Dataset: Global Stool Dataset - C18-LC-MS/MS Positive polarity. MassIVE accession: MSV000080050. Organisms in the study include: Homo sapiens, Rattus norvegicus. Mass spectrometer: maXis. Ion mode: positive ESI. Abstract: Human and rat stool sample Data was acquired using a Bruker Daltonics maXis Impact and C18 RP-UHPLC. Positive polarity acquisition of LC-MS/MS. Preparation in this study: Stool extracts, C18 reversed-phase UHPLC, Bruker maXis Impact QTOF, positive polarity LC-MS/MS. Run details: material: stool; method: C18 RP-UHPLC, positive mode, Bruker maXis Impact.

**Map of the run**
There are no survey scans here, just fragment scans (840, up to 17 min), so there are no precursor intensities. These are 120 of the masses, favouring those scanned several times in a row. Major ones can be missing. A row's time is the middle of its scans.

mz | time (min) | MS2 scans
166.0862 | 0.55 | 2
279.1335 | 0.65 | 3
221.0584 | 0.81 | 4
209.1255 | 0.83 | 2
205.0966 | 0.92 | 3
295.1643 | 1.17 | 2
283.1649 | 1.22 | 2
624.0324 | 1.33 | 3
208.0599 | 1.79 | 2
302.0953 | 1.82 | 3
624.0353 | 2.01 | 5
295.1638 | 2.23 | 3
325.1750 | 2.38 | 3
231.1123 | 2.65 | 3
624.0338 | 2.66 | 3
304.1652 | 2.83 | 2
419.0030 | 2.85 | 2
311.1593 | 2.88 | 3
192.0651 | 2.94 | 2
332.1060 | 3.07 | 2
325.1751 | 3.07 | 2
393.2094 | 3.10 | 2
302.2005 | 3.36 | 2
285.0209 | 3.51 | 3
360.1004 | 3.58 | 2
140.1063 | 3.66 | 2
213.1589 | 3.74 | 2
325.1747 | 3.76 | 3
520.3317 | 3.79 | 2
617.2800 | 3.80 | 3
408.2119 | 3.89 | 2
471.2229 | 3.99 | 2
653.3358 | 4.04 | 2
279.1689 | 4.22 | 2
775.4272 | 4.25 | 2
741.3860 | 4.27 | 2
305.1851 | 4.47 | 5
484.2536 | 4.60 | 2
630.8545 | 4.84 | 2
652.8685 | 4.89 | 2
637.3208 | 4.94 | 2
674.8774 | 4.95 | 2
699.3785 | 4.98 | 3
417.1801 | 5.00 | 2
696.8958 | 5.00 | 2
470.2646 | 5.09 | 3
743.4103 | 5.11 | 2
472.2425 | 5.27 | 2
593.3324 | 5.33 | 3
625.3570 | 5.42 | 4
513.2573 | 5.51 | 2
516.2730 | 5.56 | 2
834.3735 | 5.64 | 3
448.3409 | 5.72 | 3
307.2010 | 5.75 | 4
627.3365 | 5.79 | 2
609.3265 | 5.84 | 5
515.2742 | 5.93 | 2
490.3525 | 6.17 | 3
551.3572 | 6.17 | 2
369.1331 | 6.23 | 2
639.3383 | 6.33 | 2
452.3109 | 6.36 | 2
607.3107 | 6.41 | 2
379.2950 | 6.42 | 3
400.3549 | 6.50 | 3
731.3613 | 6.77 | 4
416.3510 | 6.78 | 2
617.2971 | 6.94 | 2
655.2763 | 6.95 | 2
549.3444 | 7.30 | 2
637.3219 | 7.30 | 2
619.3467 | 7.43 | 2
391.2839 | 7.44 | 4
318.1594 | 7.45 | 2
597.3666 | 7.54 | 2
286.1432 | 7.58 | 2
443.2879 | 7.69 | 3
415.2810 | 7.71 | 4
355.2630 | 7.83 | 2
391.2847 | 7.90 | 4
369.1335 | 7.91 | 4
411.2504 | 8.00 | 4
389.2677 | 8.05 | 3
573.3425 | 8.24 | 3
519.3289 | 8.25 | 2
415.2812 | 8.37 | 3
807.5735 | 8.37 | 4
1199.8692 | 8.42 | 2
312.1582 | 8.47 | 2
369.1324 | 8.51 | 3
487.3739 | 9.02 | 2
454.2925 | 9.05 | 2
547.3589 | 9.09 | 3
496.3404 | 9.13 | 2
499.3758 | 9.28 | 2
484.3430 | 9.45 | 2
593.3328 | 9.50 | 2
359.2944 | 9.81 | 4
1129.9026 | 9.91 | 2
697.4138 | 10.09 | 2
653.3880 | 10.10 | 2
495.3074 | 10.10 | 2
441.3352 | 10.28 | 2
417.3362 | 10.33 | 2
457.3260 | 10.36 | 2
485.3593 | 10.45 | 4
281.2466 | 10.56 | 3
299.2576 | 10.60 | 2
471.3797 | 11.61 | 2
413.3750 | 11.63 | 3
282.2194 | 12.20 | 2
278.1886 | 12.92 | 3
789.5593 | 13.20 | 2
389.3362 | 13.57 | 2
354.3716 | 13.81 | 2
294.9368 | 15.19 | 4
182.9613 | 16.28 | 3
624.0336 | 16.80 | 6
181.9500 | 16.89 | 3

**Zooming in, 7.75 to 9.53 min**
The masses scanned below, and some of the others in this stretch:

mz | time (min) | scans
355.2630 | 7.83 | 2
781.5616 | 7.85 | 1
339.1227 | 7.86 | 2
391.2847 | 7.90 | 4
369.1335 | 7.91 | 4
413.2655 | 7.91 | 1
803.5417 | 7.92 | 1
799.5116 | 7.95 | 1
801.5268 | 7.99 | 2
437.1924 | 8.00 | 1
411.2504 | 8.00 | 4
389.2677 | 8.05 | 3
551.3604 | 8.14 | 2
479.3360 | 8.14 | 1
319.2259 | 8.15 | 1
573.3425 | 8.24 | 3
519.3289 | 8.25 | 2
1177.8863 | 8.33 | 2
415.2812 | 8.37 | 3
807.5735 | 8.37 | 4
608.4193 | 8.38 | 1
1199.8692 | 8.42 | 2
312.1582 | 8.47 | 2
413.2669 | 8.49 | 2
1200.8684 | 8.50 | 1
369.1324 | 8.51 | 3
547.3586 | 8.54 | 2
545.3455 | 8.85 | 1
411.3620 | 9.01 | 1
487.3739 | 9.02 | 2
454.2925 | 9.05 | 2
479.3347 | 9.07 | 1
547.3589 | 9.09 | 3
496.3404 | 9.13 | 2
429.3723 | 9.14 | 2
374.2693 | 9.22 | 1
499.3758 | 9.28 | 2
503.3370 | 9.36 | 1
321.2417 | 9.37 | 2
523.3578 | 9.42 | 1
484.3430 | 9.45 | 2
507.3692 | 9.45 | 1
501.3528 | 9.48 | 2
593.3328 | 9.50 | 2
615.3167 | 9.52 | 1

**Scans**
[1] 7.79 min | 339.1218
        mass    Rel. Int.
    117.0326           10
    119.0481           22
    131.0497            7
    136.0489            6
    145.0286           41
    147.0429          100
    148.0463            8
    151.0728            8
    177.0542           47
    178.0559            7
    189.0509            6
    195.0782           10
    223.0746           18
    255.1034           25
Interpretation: Assigned ions: 177.0542 C10H9O3+, 147.0429 C9H7O2+, 145.0286 C9H5O2+. Level 2: Demethoxycurcumin | C20H18O5 | [M+H]+ | COc1cc(C=CC(=O)CC(=O)C=Cc2ccc(O)cc2)ccc1O

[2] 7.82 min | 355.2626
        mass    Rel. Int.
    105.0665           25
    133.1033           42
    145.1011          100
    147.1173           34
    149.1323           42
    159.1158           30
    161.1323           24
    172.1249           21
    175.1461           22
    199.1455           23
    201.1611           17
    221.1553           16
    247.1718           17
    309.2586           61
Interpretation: Assigned ions: 161.1323 C12H17+, 159.1158 C12H15+, 149.1323 C11H17+, 147.1173 C11H15+, 145.1011 C11H13+. The ion is C24H35O2+. May be an in-source fragment.

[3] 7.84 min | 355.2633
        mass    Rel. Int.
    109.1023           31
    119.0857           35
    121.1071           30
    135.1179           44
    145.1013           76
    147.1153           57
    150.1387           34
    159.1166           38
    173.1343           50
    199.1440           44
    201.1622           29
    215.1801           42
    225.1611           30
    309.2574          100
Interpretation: Neutral losses: CH2O2 to 309.2574. The ion is C24H35O2+. May be an in-source fragment.

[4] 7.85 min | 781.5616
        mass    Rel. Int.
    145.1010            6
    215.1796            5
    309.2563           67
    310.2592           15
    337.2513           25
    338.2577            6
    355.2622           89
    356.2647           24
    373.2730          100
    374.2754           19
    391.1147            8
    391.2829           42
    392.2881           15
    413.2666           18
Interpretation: Fragments: 391.2829 C24H39O4+, 373.2730 C24H37O3+, 355.2622 C24H35O2+, 309.2563 C23H33+. The ion is C48H77O8+.

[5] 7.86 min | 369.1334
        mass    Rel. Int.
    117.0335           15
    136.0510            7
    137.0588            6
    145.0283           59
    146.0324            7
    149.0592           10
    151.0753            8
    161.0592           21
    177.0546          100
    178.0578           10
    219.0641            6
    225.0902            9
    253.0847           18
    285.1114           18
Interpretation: C21H20O6, seen as [M+H]+. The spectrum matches curcumin, COc1cc(C=CC(=O)CC(=O)C=Cc2ccc(O)c(OC)c2)ccc1O (MSI level 2). The spectrum does not separate it from COc1cc(C=CC(=O)C=C(O)C=Cc2ccc(O)c(OC)c2)ccc1O.

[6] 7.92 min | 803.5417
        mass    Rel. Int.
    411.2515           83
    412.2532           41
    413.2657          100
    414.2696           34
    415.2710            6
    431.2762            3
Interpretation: The ion is C48H76NaO8+. Likely class: Steroids and steroid derivatives.

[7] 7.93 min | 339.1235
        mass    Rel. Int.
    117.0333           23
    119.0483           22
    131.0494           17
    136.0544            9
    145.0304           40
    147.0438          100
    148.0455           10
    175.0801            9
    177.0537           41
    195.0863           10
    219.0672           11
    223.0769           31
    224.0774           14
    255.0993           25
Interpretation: Peaks explained: 177.0537 C10H9O3+, 147.0438 C9H7O2+. [M+H]+ of C20H18O5; a weak lead is Demethoxycurcumin, COc1cc(C=CC(=O)CC(=O)C=Cc2ccc(O)cc2)ccc1O or something close to it.
Possible structures for C20H18O5 [M+H]+ (probability): Demethoxycurcumin, COc1cc(C=CC(=O)CC(=O)C=Cc2ccc(O)cc2)ccc1O 0.30; COc1cccc(C=CC(=O)CC(=O)C=Cc2ccc(O)cc2)c1O 0.04; COc1ccc(C=CC(=O)CC(=O)C=Cc2ccc(O)cc2)cc1O 0.04; COc1ccc(O)c(C=CC(=O)CC(=O)C=Cc2ccc(O)cc2)c1 0.04; not listed 0.58

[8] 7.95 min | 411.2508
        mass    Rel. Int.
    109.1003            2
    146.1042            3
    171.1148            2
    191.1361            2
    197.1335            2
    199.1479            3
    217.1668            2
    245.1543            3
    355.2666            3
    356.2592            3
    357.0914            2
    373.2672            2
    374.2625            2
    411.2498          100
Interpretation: Ion formula probably C24H36NaO4+. A better scan would help confirm this.

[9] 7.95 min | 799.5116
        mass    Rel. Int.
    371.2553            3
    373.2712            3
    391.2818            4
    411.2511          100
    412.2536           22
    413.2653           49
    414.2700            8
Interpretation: The ion is C48H72NaO8+.

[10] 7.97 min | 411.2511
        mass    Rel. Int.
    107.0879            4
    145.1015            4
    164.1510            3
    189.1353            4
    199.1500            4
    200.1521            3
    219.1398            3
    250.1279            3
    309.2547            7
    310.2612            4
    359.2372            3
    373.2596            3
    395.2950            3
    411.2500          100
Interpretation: Ion formula probably C24H36NaO4+. A better scan would help confirm this.

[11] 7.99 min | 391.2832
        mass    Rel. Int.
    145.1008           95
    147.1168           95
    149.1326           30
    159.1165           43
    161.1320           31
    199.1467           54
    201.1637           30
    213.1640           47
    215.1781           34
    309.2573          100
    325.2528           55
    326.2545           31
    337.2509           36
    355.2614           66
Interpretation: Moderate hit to 12-Ketolithocholic acid, CC(CCC(=O)O)C1CCC2C3CCC4CC(O)CCC4(C)C3CC(=O)C12C; C24H38O4 as [M+H]+. The formula is firmer than the structure.

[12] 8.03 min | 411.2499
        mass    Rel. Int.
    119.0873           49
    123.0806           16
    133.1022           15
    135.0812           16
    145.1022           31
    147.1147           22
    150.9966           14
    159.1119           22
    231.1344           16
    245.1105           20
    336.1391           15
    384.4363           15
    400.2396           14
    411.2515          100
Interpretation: Ion formula probably C24H36NaO4+. Some main peaks are unassigned, so the spectrum may be mixed.

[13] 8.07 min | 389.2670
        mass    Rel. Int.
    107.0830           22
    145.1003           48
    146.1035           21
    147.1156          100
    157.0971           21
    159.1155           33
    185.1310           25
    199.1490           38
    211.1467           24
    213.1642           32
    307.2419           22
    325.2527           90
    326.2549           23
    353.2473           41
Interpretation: Fragments: 325.2527 C23H33O+, 147.1156 C11H15+, 145.1003 C11H13+. The ion is C24H37O4+.

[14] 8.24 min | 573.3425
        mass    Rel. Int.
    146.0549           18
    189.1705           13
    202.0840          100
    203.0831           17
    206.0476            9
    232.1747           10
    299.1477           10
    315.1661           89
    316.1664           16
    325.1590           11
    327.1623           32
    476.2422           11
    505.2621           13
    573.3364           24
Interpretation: No confident match or formula.

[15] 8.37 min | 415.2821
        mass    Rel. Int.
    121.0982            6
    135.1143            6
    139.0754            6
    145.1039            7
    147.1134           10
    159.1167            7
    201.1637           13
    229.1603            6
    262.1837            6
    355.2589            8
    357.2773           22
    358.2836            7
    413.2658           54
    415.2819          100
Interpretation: Ion formula probably C24H40NaO4+.

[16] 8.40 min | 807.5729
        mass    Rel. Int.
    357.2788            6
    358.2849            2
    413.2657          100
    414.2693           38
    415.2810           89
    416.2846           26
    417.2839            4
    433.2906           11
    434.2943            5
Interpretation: The ion is C48H80NaO8+. Likely class: Steroids and steroid derivatives.

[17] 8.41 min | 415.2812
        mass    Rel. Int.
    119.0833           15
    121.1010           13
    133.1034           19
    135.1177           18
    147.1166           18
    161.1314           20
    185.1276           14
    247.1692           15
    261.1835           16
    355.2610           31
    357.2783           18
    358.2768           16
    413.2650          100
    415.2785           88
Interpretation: Neutral losses: C2H4O2 to 355.2610. The ion is C24H40NaO4+. A better scan would help confirm this.

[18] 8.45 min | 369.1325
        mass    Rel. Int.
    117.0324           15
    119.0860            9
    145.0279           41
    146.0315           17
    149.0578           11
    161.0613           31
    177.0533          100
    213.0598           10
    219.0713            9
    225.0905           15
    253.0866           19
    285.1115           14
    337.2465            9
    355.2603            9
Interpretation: [M+H]+ of C21H20O6; a weak lead is curcumin, COc1cc(C=CC(=O)CC(=O)C=Cc2ccc(O)c(OC)c2)ccc1O or something close to it. A better scan would help confirm this.

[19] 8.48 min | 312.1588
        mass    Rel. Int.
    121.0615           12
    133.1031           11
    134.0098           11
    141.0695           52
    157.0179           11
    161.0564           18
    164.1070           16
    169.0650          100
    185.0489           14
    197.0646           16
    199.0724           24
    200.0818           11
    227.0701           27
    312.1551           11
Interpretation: Fragment formulas: 169.0650 C12H9O+, 141.0695 C11H9+. Likely Piperettine, O=C(C=CC=CC=Cc1ccc2c(c1)OCO2)N1CCCCC1 (C19H21NO3, [M+H]+).
Possible structures for C19H21NO3 [M+H]+ (probability): Piperettine, O=C(C=CC=CC=Cc1ccc2c(c1)OCO2)N1CCCCC1 0.70; not listed 0.30

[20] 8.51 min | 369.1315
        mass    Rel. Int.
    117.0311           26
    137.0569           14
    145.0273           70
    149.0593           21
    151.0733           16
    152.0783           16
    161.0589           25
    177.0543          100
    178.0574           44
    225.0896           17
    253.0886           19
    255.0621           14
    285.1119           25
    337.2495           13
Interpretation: [M+H]+ of C21H20O6; a weak lead is curcumin, COc1cc(C=CC(=O)CC(=O)C=Cc2ccc(O)c(OC)c2)ccc1O or something close to it.

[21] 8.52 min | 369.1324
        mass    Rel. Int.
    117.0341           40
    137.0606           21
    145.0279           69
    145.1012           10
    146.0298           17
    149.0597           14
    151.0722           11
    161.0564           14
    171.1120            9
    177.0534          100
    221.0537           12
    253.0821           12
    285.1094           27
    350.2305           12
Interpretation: [M+H]+ of C21H20O6; a weak lead is curcumin, COc1cc(C=CC(=O)CC(=O)C=Cc2ccc(O)c(OC)c2)ccc1O or something close to it. A better scan would help confirm this.

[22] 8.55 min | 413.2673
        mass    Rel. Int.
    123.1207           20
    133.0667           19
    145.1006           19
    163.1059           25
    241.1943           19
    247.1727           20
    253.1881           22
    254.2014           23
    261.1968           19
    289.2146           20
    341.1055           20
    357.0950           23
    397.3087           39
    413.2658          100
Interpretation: Ion formula probably C26H37O4+. Some main peaks are unassigned, so the spectrum may be mixed.

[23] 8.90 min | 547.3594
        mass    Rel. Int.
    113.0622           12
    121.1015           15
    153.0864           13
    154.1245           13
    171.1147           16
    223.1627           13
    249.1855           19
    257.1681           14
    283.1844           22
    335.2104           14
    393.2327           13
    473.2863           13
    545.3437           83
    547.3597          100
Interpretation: Low-mass fragments fit 121.1015 C9H13+.

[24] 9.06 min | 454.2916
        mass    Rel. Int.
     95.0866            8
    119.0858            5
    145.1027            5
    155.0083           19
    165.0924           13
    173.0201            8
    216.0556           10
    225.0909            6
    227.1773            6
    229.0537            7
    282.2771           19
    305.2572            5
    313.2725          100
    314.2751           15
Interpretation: lysophosphatidylethanolamine; LPE 16:0; C21H44NO7P; [M+H]+. The spectrum gives chain length, not branching or attachment site.

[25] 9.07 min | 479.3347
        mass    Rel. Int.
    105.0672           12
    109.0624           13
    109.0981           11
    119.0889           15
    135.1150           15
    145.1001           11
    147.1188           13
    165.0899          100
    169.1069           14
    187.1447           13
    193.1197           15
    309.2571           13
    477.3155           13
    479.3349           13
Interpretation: Low-mass fragments fit 169.1069 C7H13N4O+, 145.1001 C11H13+.

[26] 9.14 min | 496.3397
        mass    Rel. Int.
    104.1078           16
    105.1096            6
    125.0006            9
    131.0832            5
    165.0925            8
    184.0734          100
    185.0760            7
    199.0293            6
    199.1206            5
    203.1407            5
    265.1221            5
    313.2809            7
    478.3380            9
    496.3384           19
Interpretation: lysophosphatidylcholine; LPC 16:0; C24H50NO7P; [M+H]+. The spectrum gives chain length, not branching or attachment site.

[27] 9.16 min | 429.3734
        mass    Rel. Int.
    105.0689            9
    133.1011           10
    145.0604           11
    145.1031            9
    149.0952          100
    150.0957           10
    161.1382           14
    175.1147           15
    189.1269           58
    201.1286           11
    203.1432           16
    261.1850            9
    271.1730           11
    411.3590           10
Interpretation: Ion formula probably C29H49O2+. A better scan would help confirm this.

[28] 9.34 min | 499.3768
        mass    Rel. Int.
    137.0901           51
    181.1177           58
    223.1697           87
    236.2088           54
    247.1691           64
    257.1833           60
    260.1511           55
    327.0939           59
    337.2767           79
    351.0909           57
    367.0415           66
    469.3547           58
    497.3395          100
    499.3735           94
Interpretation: Ion formula probably C30H52NaO4+. A better scan would help confirm this. Some main peaks are unassigned, so the spectrum may be mixed.

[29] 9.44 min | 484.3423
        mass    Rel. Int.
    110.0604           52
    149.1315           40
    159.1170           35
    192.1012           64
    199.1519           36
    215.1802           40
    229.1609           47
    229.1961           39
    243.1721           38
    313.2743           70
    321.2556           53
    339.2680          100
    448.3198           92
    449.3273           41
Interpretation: Assigned product ions: 448.3198 C30H42NO2+, 339.2680 C24H35O+. Likely formula C30H45NO4 ([M+H]+, ion C30H46NO4+). Likely class: Steroids and steroid derivatives.
Possible structures for C30H45NO4 [M+H]+ (probability): CC(CCC(=O)Nc1ccccc1O)C1CCC2C3CCC4CC(O)CCC4(C)C3CC(O)C12C (in silico) 0.13; not listed 0.87

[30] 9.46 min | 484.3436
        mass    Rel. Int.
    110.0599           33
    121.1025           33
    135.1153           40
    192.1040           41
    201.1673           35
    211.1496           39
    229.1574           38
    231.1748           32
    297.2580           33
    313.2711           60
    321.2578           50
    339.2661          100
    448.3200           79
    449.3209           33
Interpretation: Ion formula probably C30H46NO4+. A better scan would help confirm this.

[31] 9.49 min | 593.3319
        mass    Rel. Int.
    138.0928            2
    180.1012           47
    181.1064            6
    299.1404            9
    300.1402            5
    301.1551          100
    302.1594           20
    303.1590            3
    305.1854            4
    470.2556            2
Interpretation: The ion is C33H45N4O6+. Likely class: Tetrapyrroles and derivatives.

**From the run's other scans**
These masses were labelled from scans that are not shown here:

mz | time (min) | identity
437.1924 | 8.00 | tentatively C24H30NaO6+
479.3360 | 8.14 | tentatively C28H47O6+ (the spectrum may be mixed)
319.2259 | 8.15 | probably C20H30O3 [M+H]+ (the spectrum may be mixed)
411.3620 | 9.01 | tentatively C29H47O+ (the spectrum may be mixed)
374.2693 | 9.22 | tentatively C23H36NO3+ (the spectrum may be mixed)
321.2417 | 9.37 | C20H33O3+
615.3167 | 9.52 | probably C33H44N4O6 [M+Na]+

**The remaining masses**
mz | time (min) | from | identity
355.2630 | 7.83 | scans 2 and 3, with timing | probably [M+H-2H2O]+ of the molecule that gives 391.2847 (tentatively 12-Ketolithocholic acid or an isomer)
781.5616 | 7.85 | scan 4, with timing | probably [2M+H]+ of the molecule that gives 391.2847 (tentatively 12-Ketolithocholic acid or an isomer)
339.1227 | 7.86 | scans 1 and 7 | putatively Demethoxycurcumin, C20H18O5 [M+H]+
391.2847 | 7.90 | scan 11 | tentatively 12-Ketolithocholic acid or an isomer, C24H38O4 [M+H]+
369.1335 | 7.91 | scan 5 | putatively curcumin or an isomer, C21H20O6 [M+H]+
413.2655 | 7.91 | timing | probably [M+Na]+ of the molecule that gives 391.2847 (tentatively 12-Ketolithocholic acid or an isomer)
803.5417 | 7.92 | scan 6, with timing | probably [2M+Na]+ of the molecule that gives 391.2847 (tentatively 12-Ketolithocholic acid or an isomer)
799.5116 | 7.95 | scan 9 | C48H72NaO8+
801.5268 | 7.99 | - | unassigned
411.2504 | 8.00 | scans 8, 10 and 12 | tentatively C24H36NaO4+
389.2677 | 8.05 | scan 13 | C24H37O4+
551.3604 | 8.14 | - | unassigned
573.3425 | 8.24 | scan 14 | unassigned
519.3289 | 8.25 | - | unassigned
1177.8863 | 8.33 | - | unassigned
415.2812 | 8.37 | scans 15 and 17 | tentatively C24H40NaO4+
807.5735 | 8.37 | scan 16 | C48H80NaO8+
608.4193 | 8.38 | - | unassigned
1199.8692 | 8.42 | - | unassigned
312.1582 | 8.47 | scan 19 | likely Piperettine, C19H21NO3 [M+H]+
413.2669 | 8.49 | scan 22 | tentatively C26H37O4+ (the spectrum may be mixed)
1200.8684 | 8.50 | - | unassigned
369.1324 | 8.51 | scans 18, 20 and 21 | tentatively curcumin or an isomer, C21H20O6 [M+H]+
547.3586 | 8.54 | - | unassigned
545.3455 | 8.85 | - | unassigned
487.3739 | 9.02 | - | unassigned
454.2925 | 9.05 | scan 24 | LPE 16:0, C21H44NO7P [M+H]+
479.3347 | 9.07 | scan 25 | unassigned
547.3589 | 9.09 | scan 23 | unassigned
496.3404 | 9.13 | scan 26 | LPC 16:0, C24H50NO7P [M+H]+
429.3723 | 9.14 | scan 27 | tentatively C29H49O2+
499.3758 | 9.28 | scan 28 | tentatively C30H52NaO4+ (the spectrum may be mixed)
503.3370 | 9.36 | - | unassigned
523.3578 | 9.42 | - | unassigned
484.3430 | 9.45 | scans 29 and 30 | probably C30H45NO4 [M+H]+
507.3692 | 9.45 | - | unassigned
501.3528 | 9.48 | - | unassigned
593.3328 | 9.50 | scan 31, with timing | probably [M+H]+ of the molecule that gives 615.3167 (C33H44N4O6)

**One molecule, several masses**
- At 7.90 min, 5 masses probably come from one molecule, tentatively 12-Ketolithocholic acid or an isomer (C24H38O4): 391.2847 [M+H]+, 413.2655 [M+Na]+, 355.2630 [M+H-2H2O]+, 781.5616 [2M+H]+ and 803.5417 [2M+Na]+.
- At 9.52 min, 2 masses probably come from one molecule, C33H44N4O6: 615.3167 [M+Na]+ and 593.3328 [M+H]+.